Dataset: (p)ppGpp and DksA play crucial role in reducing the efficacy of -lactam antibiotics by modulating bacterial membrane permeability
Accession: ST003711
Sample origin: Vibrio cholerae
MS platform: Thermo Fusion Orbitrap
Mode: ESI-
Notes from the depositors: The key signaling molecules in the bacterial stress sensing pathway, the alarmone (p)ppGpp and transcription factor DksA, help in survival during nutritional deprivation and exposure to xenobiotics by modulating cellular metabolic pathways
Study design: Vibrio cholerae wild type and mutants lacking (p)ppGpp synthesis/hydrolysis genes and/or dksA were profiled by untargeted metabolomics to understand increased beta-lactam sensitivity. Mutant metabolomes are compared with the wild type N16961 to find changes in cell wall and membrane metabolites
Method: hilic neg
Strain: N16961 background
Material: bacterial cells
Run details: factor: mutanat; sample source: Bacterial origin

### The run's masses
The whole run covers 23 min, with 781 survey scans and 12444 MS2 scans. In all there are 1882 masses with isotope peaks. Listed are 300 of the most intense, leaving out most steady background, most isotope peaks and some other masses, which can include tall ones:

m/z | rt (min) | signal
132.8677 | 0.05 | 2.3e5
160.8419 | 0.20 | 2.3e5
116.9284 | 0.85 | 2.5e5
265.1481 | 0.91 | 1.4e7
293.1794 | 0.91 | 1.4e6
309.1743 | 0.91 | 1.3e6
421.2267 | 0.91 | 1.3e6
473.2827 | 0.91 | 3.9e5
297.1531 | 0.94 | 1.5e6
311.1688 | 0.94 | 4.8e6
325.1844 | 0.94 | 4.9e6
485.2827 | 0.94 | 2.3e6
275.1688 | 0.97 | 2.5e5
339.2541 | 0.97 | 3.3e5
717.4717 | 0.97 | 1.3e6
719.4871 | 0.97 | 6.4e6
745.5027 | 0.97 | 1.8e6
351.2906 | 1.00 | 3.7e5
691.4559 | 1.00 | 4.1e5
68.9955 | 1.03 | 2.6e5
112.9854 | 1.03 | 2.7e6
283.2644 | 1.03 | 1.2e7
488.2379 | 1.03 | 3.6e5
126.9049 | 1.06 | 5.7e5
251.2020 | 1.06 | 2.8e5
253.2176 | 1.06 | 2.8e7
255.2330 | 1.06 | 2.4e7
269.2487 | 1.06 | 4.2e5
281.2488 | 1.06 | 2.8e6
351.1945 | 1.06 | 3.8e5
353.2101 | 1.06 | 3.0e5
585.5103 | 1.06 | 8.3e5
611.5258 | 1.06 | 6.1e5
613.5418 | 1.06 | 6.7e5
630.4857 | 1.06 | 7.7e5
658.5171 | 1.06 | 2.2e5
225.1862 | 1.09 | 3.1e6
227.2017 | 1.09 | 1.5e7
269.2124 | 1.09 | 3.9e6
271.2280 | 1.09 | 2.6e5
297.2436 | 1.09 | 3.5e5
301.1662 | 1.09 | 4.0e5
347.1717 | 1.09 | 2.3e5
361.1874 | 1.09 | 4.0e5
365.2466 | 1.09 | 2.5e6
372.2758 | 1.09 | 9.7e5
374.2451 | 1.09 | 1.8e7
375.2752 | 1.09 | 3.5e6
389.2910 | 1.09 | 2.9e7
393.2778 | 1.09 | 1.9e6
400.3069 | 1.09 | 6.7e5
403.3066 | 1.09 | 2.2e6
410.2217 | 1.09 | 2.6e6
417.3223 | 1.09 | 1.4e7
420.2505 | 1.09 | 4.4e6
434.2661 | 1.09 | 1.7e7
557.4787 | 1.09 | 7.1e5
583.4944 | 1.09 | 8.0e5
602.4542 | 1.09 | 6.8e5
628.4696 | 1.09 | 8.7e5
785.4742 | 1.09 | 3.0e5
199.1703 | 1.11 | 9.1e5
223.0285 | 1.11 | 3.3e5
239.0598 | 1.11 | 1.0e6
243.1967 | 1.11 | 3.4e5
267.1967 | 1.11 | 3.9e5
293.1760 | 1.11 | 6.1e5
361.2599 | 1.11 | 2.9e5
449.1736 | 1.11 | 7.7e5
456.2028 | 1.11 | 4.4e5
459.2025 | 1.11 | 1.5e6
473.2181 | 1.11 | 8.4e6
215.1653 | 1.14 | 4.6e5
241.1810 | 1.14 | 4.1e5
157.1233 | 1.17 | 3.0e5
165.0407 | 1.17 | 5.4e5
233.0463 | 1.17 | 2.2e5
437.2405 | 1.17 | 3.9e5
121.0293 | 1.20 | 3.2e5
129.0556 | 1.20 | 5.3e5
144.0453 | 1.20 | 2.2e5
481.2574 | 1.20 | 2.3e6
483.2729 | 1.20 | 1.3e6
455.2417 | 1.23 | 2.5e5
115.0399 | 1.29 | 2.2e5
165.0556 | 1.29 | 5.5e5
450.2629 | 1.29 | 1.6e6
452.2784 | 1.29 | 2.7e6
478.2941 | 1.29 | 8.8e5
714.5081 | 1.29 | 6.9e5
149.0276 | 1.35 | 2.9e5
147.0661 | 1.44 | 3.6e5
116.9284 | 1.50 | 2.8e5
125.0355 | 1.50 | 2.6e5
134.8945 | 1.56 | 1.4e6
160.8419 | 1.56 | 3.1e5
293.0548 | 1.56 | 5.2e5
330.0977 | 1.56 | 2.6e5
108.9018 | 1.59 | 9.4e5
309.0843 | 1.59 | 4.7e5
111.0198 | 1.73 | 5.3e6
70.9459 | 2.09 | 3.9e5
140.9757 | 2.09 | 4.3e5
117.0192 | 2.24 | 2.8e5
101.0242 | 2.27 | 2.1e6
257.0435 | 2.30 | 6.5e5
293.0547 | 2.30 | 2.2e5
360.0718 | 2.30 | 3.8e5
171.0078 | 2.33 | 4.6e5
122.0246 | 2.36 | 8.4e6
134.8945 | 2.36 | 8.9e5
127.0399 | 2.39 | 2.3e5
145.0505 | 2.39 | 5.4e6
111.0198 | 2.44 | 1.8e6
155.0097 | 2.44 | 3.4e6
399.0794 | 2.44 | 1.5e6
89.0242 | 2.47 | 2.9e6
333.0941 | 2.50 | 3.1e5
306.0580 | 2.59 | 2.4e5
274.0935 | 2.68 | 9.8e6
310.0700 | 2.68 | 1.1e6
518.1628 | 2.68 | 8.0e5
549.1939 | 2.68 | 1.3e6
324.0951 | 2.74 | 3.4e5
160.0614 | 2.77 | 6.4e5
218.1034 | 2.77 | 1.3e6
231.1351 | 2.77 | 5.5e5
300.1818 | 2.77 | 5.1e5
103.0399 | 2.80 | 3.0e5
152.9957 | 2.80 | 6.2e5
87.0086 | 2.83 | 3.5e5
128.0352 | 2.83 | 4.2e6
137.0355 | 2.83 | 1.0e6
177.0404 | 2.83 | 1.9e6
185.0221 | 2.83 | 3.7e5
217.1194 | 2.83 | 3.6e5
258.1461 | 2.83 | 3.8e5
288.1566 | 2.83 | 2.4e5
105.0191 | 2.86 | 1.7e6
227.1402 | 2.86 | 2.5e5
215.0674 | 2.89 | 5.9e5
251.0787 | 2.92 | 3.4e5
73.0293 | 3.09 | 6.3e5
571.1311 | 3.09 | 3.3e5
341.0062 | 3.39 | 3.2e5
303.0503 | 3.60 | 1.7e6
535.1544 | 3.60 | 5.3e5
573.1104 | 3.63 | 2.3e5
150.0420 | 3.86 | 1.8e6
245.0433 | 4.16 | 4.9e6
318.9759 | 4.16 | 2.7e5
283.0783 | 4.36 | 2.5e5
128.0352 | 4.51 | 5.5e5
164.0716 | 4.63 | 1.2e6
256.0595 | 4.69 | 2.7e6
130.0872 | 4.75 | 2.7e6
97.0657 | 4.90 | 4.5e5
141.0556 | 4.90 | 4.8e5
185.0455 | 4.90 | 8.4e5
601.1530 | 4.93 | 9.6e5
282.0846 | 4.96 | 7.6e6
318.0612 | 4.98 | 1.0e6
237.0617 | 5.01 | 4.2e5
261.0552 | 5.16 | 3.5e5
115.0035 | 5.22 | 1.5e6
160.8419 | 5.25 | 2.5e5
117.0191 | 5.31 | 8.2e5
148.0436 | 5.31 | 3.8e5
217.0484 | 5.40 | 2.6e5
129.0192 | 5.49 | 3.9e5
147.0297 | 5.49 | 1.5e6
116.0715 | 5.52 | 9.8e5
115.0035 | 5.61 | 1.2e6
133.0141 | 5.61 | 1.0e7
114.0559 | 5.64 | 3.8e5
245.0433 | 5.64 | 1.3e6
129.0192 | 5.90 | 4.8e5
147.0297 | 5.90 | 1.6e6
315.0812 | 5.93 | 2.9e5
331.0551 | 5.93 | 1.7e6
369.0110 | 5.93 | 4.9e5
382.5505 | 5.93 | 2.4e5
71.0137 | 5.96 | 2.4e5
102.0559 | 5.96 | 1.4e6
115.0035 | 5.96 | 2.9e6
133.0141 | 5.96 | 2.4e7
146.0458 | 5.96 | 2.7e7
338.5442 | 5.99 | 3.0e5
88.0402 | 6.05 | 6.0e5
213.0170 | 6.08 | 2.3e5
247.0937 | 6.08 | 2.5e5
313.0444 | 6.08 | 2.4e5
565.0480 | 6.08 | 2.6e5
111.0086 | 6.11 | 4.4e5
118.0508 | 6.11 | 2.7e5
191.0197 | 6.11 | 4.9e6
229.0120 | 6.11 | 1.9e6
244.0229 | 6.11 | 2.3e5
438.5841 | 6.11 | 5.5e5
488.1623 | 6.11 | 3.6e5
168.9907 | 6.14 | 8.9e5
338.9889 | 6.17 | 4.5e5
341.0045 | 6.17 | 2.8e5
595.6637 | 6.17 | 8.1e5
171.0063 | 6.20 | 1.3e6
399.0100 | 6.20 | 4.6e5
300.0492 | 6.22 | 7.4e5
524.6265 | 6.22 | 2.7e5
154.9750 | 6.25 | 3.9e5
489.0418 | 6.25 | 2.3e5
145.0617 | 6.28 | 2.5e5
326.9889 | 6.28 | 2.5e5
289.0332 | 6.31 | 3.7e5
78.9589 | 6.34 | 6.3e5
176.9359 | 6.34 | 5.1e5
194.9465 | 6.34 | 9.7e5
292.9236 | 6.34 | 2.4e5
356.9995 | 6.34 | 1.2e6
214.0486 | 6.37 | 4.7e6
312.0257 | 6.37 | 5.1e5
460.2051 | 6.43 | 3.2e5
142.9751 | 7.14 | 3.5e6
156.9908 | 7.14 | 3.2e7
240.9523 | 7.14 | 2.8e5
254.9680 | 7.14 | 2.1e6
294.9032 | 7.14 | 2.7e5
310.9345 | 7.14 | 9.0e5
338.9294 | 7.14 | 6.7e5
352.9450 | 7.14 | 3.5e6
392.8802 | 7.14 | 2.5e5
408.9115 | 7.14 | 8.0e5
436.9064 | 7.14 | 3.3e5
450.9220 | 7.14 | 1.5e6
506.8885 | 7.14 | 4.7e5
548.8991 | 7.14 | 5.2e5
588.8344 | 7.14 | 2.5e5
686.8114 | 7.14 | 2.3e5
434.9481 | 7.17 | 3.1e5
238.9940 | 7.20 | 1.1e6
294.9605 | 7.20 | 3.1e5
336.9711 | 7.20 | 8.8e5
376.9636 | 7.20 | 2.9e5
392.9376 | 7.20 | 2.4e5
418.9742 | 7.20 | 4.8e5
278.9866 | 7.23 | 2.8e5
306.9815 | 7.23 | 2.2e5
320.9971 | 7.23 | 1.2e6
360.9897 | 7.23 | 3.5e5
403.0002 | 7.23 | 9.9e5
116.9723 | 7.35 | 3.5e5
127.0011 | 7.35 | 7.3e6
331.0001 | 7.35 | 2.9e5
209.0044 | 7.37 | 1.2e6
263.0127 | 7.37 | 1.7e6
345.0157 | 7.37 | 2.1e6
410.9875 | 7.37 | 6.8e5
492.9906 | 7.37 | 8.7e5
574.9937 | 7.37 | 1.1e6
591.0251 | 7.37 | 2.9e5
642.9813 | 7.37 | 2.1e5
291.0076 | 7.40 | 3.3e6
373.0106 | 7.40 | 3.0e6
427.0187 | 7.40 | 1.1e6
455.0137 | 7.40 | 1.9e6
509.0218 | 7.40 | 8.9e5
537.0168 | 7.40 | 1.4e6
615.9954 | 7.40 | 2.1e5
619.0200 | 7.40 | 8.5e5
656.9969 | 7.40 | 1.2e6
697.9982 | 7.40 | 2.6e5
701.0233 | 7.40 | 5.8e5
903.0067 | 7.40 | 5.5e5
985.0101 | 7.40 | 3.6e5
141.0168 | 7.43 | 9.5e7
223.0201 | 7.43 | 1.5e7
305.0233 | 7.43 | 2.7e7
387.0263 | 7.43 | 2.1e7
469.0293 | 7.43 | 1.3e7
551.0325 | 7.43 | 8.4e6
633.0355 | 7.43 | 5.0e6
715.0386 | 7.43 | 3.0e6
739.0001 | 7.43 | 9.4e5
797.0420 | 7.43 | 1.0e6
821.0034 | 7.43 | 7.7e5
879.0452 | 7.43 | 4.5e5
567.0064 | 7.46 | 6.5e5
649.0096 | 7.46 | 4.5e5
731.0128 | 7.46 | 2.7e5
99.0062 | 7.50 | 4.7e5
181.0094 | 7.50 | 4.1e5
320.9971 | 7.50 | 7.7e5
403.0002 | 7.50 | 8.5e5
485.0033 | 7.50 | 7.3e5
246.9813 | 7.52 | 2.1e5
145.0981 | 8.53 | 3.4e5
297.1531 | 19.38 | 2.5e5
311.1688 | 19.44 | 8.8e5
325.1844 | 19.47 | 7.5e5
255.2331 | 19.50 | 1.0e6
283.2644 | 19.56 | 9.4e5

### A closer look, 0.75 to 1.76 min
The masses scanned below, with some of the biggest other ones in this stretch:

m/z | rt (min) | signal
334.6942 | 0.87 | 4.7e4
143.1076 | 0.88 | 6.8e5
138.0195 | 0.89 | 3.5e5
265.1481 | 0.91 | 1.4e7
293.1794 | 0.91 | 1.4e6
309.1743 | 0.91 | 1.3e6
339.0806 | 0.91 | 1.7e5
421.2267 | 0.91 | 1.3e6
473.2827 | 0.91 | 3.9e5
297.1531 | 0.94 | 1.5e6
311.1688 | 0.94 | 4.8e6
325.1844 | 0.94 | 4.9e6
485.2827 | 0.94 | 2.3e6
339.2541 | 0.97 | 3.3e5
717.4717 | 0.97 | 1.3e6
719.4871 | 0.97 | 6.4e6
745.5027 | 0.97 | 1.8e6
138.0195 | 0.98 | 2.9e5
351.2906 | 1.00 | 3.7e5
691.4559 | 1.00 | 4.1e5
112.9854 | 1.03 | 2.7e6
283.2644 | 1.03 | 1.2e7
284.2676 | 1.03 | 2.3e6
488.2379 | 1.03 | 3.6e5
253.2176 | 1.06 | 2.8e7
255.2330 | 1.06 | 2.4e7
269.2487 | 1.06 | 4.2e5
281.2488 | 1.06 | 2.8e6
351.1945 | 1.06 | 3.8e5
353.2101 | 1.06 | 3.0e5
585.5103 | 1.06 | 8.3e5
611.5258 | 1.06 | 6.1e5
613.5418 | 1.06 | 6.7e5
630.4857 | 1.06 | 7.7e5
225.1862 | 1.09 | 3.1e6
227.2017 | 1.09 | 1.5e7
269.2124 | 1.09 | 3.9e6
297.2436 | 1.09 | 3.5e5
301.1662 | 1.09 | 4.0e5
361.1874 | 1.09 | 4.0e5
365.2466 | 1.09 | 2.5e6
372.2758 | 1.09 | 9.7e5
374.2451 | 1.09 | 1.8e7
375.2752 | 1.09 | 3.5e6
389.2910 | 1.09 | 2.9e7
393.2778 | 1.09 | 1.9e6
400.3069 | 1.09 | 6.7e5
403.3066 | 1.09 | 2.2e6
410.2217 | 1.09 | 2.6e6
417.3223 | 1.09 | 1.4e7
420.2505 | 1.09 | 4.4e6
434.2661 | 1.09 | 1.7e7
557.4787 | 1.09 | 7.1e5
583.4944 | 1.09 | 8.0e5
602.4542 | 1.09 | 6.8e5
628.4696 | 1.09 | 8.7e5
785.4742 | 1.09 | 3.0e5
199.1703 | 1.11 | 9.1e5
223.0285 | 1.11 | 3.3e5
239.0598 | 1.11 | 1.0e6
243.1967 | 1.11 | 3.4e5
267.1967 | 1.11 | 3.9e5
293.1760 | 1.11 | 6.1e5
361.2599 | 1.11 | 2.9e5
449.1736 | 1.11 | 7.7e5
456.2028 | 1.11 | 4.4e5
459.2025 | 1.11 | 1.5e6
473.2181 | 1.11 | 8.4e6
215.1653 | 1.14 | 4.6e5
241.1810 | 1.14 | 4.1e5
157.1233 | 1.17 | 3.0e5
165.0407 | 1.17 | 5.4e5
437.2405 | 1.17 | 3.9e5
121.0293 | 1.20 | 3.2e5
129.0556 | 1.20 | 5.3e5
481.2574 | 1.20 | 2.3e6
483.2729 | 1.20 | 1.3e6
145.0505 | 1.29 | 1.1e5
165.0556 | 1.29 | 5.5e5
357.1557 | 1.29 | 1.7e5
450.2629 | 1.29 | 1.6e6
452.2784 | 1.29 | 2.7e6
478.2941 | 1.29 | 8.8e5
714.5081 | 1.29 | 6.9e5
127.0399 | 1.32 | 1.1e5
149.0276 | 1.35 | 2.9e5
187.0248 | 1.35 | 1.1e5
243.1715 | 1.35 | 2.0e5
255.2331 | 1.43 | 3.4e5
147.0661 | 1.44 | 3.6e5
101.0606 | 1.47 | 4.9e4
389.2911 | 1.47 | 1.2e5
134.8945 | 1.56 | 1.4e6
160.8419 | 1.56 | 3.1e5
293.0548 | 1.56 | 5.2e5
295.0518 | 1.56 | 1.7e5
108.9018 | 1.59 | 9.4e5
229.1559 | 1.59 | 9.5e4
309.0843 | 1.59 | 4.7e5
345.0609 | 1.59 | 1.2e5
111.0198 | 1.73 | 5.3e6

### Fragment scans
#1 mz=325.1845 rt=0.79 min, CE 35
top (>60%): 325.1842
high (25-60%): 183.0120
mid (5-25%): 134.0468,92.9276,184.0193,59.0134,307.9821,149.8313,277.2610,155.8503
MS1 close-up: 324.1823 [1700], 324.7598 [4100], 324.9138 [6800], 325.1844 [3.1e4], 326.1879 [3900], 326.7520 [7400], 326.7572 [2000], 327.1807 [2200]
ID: Composition C18H29O3S-; not identified further. A better scan would help confirm this.

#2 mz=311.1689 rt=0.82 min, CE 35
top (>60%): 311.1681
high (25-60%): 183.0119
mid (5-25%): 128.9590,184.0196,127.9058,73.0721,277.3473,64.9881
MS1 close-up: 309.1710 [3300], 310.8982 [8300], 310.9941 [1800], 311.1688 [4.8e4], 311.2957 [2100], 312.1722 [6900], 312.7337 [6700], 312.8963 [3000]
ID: Best ion formula, uncertain: C17H27O3S-. Confidence 0.55.
Peak assignments:
  311.1681: precursor
  184.0196: C8H8O3S-•
  183.0119: C8H7O3S-
Ranked candidates for C17H28O3S [M-H]-:
  0.16 4-undecan-3-ylbenzenesulfonic acid, CCCCCCCCC(CC)c1ccc(S(=O)(=O)O)cc1
  0.06 C11-LAS, CCCCCCC(CCCC)c1ccc(S(=O)(=O)O)cc1
  0.05 4-undecylbenzenesulfonic acid, CCCCCCCCCCCc1ccc(S(=O)(=O)O)cc1
  0.04 4-undecan-2-ylbenzenesulfonic acid, CCCCCCCCCC(C)c1ccc(S(=O)(=O)O)cc1
  0.69 something else

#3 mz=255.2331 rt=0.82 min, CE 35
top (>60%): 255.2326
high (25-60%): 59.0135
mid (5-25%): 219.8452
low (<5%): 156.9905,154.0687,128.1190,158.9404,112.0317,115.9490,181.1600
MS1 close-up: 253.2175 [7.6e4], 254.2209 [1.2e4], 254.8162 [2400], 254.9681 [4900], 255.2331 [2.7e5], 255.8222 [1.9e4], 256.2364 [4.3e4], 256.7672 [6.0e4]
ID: [M-H]- of C16H32O2; a weak lead is Palmitic acid, CCCCCCCCCCCCCCCC(=O)O or something close to it. Confidence 0.52.
Peak assignments:
  255.2326: precursor
  181.1600: C12H21O- (C4H10O lost)
  59.0135: C2H3O2-
Ranked candidates for C16H32O2 [M-H]-:
  0.27 Palmitic acid, CCCCCCCCCCCCCCCC(=O)O
  0.73 something else

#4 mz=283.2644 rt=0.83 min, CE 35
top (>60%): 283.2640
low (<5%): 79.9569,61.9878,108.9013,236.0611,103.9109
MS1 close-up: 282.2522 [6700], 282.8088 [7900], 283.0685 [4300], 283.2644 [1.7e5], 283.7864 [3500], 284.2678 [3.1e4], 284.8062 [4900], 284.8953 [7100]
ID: Best ion formula, uncertain: C18H35O2-.

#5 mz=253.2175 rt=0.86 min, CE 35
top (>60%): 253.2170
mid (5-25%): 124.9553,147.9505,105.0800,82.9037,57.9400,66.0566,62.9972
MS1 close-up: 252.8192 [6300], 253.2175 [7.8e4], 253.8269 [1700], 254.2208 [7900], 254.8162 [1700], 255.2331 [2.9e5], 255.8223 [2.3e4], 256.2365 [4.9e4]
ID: Best ion formula, uncertain: C16H29O2-.

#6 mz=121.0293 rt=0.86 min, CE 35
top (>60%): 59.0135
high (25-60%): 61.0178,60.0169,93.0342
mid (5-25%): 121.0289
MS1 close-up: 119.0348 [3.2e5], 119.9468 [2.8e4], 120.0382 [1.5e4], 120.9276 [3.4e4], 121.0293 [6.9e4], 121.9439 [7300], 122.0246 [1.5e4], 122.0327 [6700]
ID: Composition C7H5O2-; not identified further. Possibly formed in the source.

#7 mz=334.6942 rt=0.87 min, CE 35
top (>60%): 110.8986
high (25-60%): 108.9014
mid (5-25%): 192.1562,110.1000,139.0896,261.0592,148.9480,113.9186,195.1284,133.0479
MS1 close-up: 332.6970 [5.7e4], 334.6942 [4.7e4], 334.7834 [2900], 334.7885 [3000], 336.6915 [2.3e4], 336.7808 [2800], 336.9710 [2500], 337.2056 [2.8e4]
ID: Likely inorganic or metal-containing ion. A better scan would help confirm this. Confidence 0.78.

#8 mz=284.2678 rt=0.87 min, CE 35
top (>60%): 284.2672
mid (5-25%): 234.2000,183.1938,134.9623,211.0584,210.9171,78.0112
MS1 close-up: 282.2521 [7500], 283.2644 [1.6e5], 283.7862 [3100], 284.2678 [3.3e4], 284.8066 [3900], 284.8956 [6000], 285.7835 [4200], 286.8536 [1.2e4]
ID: Best ion formula, uncertain: C18H35O2-. The selected precursor is its M+1 isotope peak.

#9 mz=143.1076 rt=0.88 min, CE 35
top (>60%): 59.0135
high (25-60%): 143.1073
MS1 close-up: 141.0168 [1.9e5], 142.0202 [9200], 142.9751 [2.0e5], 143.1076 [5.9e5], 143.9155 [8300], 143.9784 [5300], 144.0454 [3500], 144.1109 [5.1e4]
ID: C8H15O2-; most likely C8H16O2 as [M-H]-. No structure assigned. Confidence 0.75.
Peak assignments:
  143.1073: precursor
  59.0135: C2H3O2- (C6H12 lost)
Ranked candidates for C8H16O2 [M-H]-:
  0.25 Hexyl acetate, CCCCCCOC(C)=O
  0.75 something else

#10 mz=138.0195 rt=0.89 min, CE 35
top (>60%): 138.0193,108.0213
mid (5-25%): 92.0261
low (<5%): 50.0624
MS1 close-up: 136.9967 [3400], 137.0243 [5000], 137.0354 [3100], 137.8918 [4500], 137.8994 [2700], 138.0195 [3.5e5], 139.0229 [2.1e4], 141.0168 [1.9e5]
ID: C6H4NO3-; most likely C6H5NO3 as [M-H]-. No structure assigned.

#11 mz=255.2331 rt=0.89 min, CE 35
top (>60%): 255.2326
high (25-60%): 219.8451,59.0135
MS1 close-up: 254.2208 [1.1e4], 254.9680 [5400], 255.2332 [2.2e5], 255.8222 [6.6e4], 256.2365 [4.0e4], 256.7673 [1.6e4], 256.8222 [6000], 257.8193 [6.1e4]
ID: Best ion formula, uncertain: C16H31O2-. Possibly formed in the source.

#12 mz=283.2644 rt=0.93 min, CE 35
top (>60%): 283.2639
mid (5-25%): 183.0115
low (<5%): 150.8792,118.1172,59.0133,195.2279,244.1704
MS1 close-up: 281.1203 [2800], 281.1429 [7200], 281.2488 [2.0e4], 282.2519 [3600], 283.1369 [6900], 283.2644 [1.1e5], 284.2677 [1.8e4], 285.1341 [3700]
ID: Best ion formula, uncertain: C18H35O2-.

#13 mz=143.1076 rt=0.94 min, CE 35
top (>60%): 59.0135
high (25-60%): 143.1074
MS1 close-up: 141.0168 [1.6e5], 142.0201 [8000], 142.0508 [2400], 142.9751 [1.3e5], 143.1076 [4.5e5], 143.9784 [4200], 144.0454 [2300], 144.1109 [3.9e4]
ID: C8H15O2-; most likely C8H16O2 as [M-H]-. No structure assigned. Confidence 0.74.
Peak assignments:
  143.1074: precursor
  59.0135: C2H3O2- (C6H12 lost)
Ranked candidates for C8H16O2 [M-H]-:
  0.25 Hexyl acetate, CCCCCCOC(C)=O
  0.75 something else

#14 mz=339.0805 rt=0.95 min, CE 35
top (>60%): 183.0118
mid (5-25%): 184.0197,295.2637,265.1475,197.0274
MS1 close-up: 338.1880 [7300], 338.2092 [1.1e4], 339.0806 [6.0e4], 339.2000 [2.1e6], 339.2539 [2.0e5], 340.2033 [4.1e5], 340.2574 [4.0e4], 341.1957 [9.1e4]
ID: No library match. Tentative formulas, best first: C10H19N4O5S2-, score 0.15; C18H15N2O3S-, score 0.11. The spectrum may be mixed.

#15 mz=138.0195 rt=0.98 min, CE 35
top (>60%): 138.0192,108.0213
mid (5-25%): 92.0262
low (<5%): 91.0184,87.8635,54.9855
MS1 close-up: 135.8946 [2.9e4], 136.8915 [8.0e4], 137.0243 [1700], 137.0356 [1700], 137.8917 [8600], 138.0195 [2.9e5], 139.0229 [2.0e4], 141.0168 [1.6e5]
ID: C6H4NO3-; most likely C6H5NO3 as [M-H]-. No structure assigned.

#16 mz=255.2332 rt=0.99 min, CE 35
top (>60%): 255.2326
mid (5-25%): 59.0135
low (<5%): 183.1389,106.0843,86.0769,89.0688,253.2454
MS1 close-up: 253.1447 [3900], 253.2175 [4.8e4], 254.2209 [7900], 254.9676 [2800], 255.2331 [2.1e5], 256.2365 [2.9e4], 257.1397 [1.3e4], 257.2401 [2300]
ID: Best ion formula, uncertain: C16H31O2-. Possibly formed in the source. Confidence 0.88.
Peak assignments:
  255.2326: precursor
  183.1389: C11H19O2- (C5H12 lost)
  59.0135: C2H3O2-

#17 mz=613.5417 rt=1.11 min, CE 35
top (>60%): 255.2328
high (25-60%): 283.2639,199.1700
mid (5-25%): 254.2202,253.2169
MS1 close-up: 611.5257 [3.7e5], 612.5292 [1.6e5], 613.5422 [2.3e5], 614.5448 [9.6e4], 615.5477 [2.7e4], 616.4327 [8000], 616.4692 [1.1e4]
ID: Composition C37H73O6-; not identified further. Confidence 0.97.
Peak assignments:
  283.2639: C18H35O2-
  255.2328: C16H31O2-
  253.2169: C16H29O2-
  199.1700: C12H23O2-

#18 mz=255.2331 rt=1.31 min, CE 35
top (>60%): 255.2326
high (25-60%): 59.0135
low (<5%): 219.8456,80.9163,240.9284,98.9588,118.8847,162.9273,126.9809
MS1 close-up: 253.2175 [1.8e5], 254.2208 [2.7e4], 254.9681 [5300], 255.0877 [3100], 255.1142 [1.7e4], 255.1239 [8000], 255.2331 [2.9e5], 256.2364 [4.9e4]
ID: Composition C16H31O2-; not identified further. Possibly formed in the source. Confidence 0.94.
Peak assignments:
  255.2326: precursor
  59.0135: C2H3O2-

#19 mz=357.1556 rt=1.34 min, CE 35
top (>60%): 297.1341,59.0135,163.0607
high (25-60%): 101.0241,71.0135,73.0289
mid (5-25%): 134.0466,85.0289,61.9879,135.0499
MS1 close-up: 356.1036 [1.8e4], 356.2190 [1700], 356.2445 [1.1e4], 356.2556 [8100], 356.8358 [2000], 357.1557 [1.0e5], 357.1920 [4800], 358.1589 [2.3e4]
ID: Composition C17H25O8-; not identified further. Confidence 0.99.
Peak assignments:
  297.1341: C15H21O6- (C2H4O2 lost)
  163.0607: C6H11O5-
  101.0241: C4H5O3-
  85.0289: C4H5O2-
  73.0289: C3H5O2-
  71.0135: C3H3O2-
  59.0135: C2H3O2-

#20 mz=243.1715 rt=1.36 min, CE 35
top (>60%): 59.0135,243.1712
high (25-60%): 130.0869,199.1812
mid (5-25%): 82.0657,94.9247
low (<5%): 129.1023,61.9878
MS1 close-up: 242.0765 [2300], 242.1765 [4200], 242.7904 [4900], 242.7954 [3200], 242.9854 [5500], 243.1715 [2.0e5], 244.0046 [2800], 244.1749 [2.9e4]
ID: Composition C12H23N2O3-; not identified further. Confidence 0.95.
Peak assignments:
  243.1712: precursor
  199.1812: C11H23N2O- (CO2 lost)
  130.0869: C6H12NO2-
  129.1023: C6H13N2O-
  82.0657: C5H8N-
  59.0135: C2H3O2-

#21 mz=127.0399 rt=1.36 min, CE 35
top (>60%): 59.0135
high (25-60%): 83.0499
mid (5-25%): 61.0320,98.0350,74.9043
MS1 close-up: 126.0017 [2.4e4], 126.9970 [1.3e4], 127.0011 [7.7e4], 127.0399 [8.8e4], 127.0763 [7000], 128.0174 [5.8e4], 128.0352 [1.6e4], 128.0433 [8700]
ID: Composition C6H7O3-; not identified further. Confidence 0.90.
Peak assignments:
  83.0499: C5H7O- (CO2 lost)
  59.0135: C2H3O2- (C4H4O lost)

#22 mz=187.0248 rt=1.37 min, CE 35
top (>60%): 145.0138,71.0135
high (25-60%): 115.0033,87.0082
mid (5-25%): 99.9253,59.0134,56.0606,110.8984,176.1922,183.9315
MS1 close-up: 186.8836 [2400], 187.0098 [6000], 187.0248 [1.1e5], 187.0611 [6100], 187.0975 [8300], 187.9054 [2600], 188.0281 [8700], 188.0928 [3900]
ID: Composition C7H7O6-; not identified further. Confidence 0.98.
Peak assignments:
  145.0138: C5H5O5- (C2H2O lost)
  115.0033: C4H3O4- (C3H4O2 lost)
  87.0082: C3H3O3-
  71.0135: C3H3O2-
  59.0134: C2H3O2-

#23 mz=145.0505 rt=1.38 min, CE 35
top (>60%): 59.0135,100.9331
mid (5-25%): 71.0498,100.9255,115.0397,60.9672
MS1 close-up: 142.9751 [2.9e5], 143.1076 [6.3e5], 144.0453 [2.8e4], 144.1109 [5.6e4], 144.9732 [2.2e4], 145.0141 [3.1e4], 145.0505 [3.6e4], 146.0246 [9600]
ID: Composition C6H9O4-; not identified further. Confidence 0.91.
Peak assignments:
  115.0397: C5H7O3- (CH2O lost)
  71.0498: C4H7O- (C2H2O3 lost)
  59.0135: C2H3O2- (C4H6O2 lost)

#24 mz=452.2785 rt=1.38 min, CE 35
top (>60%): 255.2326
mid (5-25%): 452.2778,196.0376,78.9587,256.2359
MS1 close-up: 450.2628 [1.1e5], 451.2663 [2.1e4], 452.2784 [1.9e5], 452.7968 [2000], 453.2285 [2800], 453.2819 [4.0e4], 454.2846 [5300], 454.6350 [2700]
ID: lysophosphatidylethanolamine; LPE 16:0; C21H44NO7P; [M-H]-.
Peak assignments:
  452.2778: precursor
  255.2326: C16H31O2-
  196.0376: C5H11NO5P-
  78.9587: O3P-

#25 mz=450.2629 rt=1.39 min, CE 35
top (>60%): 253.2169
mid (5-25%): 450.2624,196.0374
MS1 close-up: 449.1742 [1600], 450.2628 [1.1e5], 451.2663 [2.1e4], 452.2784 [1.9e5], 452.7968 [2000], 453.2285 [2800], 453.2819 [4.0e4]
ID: LPE 16:1, C21H42NO7P, [M-H]-; lysophosphatidylethanolamine by its class-specific fragments.
Peak assignments:
  450.2624: precursor
  253.2169: C16H29O2-
  196.0374: C5H11NO5P-

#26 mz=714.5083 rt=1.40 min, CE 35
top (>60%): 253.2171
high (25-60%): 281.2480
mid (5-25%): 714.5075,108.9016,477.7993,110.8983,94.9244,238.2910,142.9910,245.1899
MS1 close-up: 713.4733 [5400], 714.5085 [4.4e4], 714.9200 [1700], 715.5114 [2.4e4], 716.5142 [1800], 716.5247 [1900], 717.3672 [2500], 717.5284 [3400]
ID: C39H73NO8P-; most likely C39H74NO8P as [M-H]-. No structure assigned. Confidence 0.98. Class: Glycerophospholipids.
Peak assignments:
  714.5075: precursor
  281.2480: C18H33O2-
  253.2171: C16H29O2-
  245.1899: C17H25O-

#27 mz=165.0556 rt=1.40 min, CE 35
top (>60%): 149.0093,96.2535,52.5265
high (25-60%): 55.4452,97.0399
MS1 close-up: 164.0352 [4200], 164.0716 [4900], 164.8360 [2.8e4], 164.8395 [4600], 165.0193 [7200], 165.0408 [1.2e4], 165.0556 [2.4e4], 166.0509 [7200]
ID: Composition C9H9O3-; not identified further. A better scan would help confirm this. Some main peaks are unassigned, so the spectrum may be mixed. The spectrum may be mixed.

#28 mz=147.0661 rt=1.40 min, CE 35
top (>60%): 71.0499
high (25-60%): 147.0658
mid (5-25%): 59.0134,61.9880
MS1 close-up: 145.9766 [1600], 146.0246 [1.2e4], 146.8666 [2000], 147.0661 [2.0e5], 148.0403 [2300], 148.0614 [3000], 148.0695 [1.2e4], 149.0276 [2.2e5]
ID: Composition C6H11O4-; not identified further. Confidence 0.99.
Peak assignments:
  147.0658: precursor
  71.0499: C4H7O- (C2H4O3 lost)
  59.0134: C2H3O2- (C4H8O2 lost)

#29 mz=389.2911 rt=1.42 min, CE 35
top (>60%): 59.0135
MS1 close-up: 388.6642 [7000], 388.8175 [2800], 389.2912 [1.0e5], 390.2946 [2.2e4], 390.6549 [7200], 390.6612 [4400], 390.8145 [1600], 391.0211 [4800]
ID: Composition C21H41O6-; not identified further. Confidence 0.98.
Peak assignments:
  59.0135: C2H3O2-

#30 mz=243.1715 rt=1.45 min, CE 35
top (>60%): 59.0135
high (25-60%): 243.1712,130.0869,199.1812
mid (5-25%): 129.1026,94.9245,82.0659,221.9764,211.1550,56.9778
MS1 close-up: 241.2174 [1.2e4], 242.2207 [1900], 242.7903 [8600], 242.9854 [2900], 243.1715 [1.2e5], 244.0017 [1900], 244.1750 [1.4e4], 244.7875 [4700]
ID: Composition C12H23N2O3-; not identified further. Confidence 0.95.
Peak assignments:
  243.1712: precursor
  199.1812: C11H23N2O- (CO2 lost)
  130.0869: C6H12NO2-
  129.1026: C6H13N2O-
  82.0659: C5H8N-
  59.0135: C2H3O2-

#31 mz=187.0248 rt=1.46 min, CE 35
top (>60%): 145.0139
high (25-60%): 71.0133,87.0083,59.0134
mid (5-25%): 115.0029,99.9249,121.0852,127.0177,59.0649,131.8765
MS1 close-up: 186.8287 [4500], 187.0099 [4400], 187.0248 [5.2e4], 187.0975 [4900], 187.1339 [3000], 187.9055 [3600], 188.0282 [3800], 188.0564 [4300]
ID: Composition C7H7O6-; not identified further. Confidence 0.98.
Peak assignments:
  145.0139: C5H5O5- (C2H2O lost)
  115.0029: C4H3O4- (C3H4O2 lost)
  87.0083: C3H3O3-
  71.0133: C3H3O2-
  59.0134: C2H3O2-

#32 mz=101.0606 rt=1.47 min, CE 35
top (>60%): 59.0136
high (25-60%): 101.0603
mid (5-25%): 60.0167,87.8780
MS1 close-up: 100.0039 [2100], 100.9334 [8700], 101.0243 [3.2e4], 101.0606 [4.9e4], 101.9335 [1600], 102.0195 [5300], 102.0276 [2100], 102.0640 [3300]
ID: Composition C5H9O2-; not identified further. Confidence 0.91.
Peak assignments:
  101.0603: precursor
  59.0136: C2H3O2- (C3H6 lost)
Ranked candidates for C5H10O2 [M-H]-:
  0.11 Propyl acetate, CCCOC(C)=O
  0.11 Isopropyl acetate, CC(=O)OC(C)C
  0.05 Methyl butyrate, CCCC(=O)OC
  0.73 something else

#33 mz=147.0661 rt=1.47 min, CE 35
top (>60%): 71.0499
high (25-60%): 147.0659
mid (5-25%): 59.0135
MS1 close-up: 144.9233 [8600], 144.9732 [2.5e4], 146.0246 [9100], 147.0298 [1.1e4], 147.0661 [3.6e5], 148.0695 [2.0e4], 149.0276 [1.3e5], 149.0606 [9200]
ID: Composition C6H11O4-; not identified further. Confidence 0.99.
Peak assignments:
  147.0659: precursor
  71.0499: C4H7O- (C2H4O3 lost)
  59.0135: C2H3O2- (C4H8O2 lost)

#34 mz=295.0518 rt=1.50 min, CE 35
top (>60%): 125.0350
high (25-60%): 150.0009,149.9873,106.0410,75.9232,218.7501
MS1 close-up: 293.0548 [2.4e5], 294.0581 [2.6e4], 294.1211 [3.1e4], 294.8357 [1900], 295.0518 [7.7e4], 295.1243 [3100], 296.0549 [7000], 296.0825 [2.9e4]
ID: C10H14ClN2O6-; most likely C10H14N2O6 as [M+Cl]-. No structure assigned. The selected precursor is its M+2 isotope peak. Confidence 0.80.

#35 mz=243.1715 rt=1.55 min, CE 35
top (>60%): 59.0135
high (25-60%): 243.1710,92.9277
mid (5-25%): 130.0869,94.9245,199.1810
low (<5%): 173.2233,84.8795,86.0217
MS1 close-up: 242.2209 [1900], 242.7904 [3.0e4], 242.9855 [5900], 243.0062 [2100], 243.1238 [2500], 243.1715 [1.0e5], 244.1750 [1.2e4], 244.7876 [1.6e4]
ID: Composition C12H23N2O3-; not identified further. Another ion of the same compound would help confirm this. Confidence 0.91.
Peak assignments:
  243.1710: precursor
  199.1810: C11H23N2O- (CO2 lost)
  130.0869: C6H12NO2-
  59.0135: C2H3O2-

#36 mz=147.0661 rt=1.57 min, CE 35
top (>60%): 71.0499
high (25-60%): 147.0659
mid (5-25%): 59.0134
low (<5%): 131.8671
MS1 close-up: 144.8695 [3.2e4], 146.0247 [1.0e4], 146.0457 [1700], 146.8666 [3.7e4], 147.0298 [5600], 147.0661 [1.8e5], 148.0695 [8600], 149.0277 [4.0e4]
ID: Composition C6H11O4-; not identified further. Confidence 1.00.
Peak assignments:
  147.0659: precursor
  71.0499: C4H7O- (C2H4O3 lost)
  59.0134: C2H3O2- (C4H8O2 lost)

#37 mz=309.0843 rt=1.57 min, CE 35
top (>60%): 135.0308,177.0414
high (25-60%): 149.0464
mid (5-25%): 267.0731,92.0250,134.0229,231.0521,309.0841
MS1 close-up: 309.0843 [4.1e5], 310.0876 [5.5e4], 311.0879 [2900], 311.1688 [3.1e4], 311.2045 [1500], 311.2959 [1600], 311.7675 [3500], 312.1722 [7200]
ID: Composition C12H13N4O6-; not identified further. Confidence 1.00.
Peak assignments:
  309.0841: precursor
  267.0731: C10H11N4O5- (C2H2O lost)
  231.0521: C10H7N4O3- (C2H6O3 lost)
  177.0414: C7H5N4O2-
  149.0464: C6H5N4O-
  135.0308: C5H3N4O-
  92.0250: C4H2N3-

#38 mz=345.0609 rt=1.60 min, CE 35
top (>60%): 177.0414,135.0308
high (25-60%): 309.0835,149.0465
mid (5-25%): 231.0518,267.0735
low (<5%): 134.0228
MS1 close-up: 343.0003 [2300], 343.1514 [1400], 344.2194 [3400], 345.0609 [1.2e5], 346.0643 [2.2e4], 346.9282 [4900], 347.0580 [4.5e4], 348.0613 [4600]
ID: C12H14ClN4O6-; most likely C12H14N4O6 as [M+Cl]-. No structure assigned. Confidence 0.98.
Peak assignments:
  309.0835: C12H13N4O6- (HCl lost)
  231.0518: C10H7N4O3-
  177.0414: C7H5N4O2-
  149.0465: C6H5N4O-
  135.0308: C5H3N4O-
Ranked candidates for C12H14N4O6 [M+Cl]-:
  0.10 CC(=O)OCC1OC(n2cnc3c(=O)[nH]cnc32)C(O)C1O
  0.90 something else

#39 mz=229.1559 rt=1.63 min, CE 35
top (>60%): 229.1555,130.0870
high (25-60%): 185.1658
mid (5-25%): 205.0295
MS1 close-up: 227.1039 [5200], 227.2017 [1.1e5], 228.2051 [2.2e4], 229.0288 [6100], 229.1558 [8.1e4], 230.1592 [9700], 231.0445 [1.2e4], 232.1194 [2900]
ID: C11H21N2O3-; most likely C11H22N2O3 as [M-H]-. No structure assigned. Confidence 0.90.
Peak assignments:
  229.1555: precursor
  185.1658: C10H21N2O- (CO2 lost)
  130.0870: C6H12NO2- (C5H9NO lost)
Ranked candidates for C11H22N2O3 [M-H]-:
  0.28 Valylleucine, CC(C)CC(NC(=O)C(N)C(C)C)C(=O)O
  0.17 2-(5-aminopentanoylamino)-4-methylpentanoic acid, CC(C)CC(NC(=O)CCCCN)C(=O)O
  0.55 something else

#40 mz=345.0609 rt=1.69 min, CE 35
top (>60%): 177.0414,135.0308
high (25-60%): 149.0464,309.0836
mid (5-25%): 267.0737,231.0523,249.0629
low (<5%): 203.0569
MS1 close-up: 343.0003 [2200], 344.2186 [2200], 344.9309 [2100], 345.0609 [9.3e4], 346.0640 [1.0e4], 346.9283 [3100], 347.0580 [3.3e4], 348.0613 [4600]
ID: C12H14ClN4O6-; most likely C12H14N4O6 as [M+Cl]-. No structure assigned. Confidence 0.98.
Peak assignments:
  309.0836: C12H13N4O6- (HCl lost)
  231.0523: C10H7N4O3-
  203.0569: C9H7N4O2-
  177.0414: C7H5N4O2-
  149.0464: C6H5N4O-
  135.0308: C5H3N4O-
Ranked candidates for C12H14N4O6 [M+Cl]-:
  0.10 CC(=O)OCC1OC(n2cnc3c(=O)[nH]cnc32)C(O)C1O
  0.90 something else

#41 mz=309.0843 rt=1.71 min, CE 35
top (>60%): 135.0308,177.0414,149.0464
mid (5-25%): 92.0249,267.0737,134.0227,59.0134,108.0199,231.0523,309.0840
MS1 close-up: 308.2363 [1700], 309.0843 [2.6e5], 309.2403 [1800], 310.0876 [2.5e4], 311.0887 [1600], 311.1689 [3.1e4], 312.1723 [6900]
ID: Elutes with scan 38, and the two masses fit one molecule, C12H14N4O6, as [M+Cl]- there and [M-H]- here. That would make the ion C12H13N4O6-.
Peak assignments:
  309.0840: precursor
  231.0523: C10H7N4O3- (C2H6O3 lost)
  177.0414: C7H5N4O2-
  149.0464: C6H5N4O-
  135.0308: C5H3N4O-
  108.0199: C4H2N3O-
  92.0249: C4H2N3-
  59.0134: C2H3O2-

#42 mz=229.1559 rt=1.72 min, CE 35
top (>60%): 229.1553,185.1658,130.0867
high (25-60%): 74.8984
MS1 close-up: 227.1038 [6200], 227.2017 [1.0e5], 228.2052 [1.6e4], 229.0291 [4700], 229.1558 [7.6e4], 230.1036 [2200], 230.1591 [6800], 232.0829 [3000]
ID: C11H21N2O3-; most likely C11H22N2O3 as [M-H]-. No structure assigned. Confidence 0.91.
Peak assignments:
  229.1553: precursor
  185.1658: C10H21N2O- (CO2 lost)
  130.0867: C6H12NO2- (C5H9NO lost)
Ranked candidates for C11H22N2O3 [M-H]-:
  0.28 Valylleucine, CC(C)CC(NC(=O)C(N)C(C)C)C(=O)O
  0.15 2-(5-aminopentanoylamino)-4-methylpentanoic acid, CC(C)CC(NC(=O)CCCCN)C(=O)O
  0.57 something else

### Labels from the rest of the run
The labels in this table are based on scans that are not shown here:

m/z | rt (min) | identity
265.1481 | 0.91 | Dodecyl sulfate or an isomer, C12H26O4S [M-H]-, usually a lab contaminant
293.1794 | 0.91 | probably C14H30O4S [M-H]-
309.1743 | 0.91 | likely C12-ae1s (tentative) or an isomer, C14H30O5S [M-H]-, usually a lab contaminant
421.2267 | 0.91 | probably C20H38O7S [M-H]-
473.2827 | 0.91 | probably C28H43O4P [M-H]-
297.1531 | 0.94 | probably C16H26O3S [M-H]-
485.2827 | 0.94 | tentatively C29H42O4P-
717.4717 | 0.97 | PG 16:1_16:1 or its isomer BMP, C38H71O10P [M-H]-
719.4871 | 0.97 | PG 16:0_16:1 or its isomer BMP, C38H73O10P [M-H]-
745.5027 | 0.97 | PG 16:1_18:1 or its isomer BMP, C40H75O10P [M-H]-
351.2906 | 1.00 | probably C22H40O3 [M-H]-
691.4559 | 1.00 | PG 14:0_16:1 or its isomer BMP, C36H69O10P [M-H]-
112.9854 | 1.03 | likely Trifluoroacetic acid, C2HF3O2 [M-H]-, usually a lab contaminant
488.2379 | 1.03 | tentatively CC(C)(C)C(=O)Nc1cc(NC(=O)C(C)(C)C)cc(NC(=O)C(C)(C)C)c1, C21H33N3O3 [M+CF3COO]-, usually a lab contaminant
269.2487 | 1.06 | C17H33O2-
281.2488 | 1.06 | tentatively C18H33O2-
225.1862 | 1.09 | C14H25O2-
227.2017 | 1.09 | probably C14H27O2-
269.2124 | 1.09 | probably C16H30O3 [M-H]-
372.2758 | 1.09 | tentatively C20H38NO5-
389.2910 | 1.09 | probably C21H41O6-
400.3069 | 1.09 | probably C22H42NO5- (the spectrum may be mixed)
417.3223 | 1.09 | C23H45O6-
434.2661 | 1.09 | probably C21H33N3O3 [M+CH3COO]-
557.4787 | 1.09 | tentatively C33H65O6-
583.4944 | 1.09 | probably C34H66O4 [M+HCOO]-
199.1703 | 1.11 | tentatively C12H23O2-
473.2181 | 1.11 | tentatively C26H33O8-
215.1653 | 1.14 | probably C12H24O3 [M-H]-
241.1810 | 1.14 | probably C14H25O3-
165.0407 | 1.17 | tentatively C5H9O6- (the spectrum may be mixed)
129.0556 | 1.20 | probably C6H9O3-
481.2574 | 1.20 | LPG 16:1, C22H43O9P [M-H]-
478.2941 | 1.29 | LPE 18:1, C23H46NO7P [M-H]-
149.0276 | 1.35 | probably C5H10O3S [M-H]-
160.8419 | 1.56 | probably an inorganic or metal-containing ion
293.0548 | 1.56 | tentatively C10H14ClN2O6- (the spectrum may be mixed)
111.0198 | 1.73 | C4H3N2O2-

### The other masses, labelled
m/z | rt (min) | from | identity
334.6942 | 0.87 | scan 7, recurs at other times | probably an inorganic or metal-containing ion (perhaps background, or a peak's tail)
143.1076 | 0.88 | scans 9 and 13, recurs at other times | probably C8H16O2 [M-H]- (perhaps background, or a peak's tail)
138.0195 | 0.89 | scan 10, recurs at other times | probably C6H5NO3 [M-H]- (perhaps background, or a peak's tail)
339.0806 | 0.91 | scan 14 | unknown
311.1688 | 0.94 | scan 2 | tentatively C17H27O3S-
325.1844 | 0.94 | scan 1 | probably C18H29O3S-
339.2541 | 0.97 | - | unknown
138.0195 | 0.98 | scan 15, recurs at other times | probably C6H5NO3 [M-H]- (perhaps background, or a peak's tail)
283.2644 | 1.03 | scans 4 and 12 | tentatively C18H35O2-
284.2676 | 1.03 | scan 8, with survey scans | probably an isotope peak of 283.2644
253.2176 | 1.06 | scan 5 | tentatively C16H29O2-
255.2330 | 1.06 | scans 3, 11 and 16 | tentatively Palmitic acid or an isomer, C16H32O2 [M-H]-
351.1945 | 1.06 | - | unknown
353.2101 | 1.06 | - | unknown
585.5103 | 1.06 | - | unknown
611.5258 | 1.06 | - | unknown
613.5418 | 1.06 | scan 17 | C37H73O6-
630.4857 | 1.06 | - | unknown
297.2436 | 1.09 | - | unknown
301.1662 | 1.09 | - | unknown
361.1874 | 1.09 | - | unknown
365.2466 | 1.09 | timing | probably [M+Cl]- of the molecule that gives 389.2910 (C19H38O4)
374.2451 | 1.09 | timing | probably [M-H]- of the molecule that gives 434.2661 (C21H33N3O3)
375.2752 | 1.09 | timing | probably [M+HCOO]- of the molecule that gives 389.2910 (C19H38O4)
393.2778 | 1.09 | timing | probably [M+Cl]- of the molecule that gives 417.3223 (C21H42O4)
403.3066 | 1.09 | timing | probably [M+HCOO]- of the molecule that gives 417.3223 (C21H42O4)
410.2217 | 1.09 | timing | probably [M+Cl]- of the molecule that gives 434.2661 (C21H33N3O3)
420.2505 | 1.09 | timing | probably [M+HCOO]- of the molecule that gives 434.2661 (C21H33N3O3)
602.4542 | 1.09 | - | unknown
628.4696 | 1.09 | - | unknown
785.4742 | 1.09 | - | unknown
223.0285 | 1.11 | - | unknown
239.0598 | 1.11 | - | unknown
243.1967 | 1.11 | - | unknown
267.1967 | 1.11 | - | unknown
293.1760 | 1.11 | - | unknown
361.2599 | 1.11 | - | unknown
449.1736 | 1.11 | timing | probably [M+Cl]- of the molecule that gives 473.2181 (tentatively C24H30O6)
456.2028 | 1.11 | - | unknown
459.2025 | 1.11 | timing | probably [M+HCOO]- of the molecule that gives 473.2181 (tentatively C24H30O6)
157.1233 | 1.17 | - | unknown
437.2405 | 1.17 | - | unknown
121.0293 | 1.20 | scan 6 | probably C7H5O2-
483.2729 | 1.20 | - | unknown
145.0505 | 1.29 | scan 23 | C6H9O4-
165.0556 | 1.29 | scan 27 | probably C9H9O3- (the spectrum may be mixed)
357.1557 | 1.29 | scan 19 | C17H25O8-
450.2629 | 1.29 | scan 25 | LPE 16:1, C21H42NO7P [M-H]-
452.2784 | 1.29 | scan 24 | LPE 16:0, C21H44NO7P [M-H]-
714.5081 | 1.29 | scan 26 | probably C39H74NO8P [M-H]-
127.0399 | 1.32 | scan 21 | C6H7O3-
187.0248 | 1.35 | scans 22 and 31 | C7H7O6-
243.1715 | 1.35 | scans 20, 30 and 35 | C12H23N2O3-
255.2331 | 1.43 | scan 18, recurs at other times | C16H31O2- (perhaps background, or a peak's tail)
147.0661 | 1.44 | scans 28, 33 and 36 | C6H11O4-
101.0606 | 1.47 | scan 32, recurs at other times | C5H9O2- (perhaps background, or a peak's tail)
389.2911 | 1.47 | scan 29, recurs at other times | C21H41O6- (perhaps background, or a peak's tail)
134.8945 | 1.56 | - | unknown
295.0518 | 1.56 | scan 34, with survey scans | probably an isotope peak of 293.0548
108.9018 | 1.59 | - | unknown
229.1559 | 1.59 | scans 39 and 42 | probably C11H22N2O3 [M-H]-
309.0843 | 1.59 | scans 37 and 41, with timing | probably [M-H]- of the molecule that gives 345.0609 (C12H14N4O6)
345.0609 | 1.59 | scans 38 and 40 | probably C12H14N4O6 [M+Cl]-

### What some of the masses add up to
- At 1.09 min, 4 masses probably come from one molecule, C21H33N3O3: 434.2661 [M+CH3COO]-, 374.2451 [M-H]-, 420.2505 [M+HCOO]- and 410.2217 [M+Cl]-.
- At 1.09 min, 3 masses probably come from one molecule, C19H38O4: 389.2910 [M+CH3COO]-, 375.2752 [M+HCOO]- and 365.2466 [M+Cl]-.
- At 1.09 min, 3 masses probably come from one molecule, C21H42O4: 417.3223 [M+CH3COO]-, 403.3066 [M+HCOO]- and 393.2778 [M+Cl]-.
- At 1.11 min, 3 masses probably come from one molecule, C24H30O6: 473.2181 [M+CH3COO]-, 459.2025 [M+HCOO]- and 449.1736 [M+Cl]-.
- At 1.59 min, 2 masses probably come from one molecule, C12H14N4O6: 345.0609 [M+Cl]- and 309.0843 [M-H]-.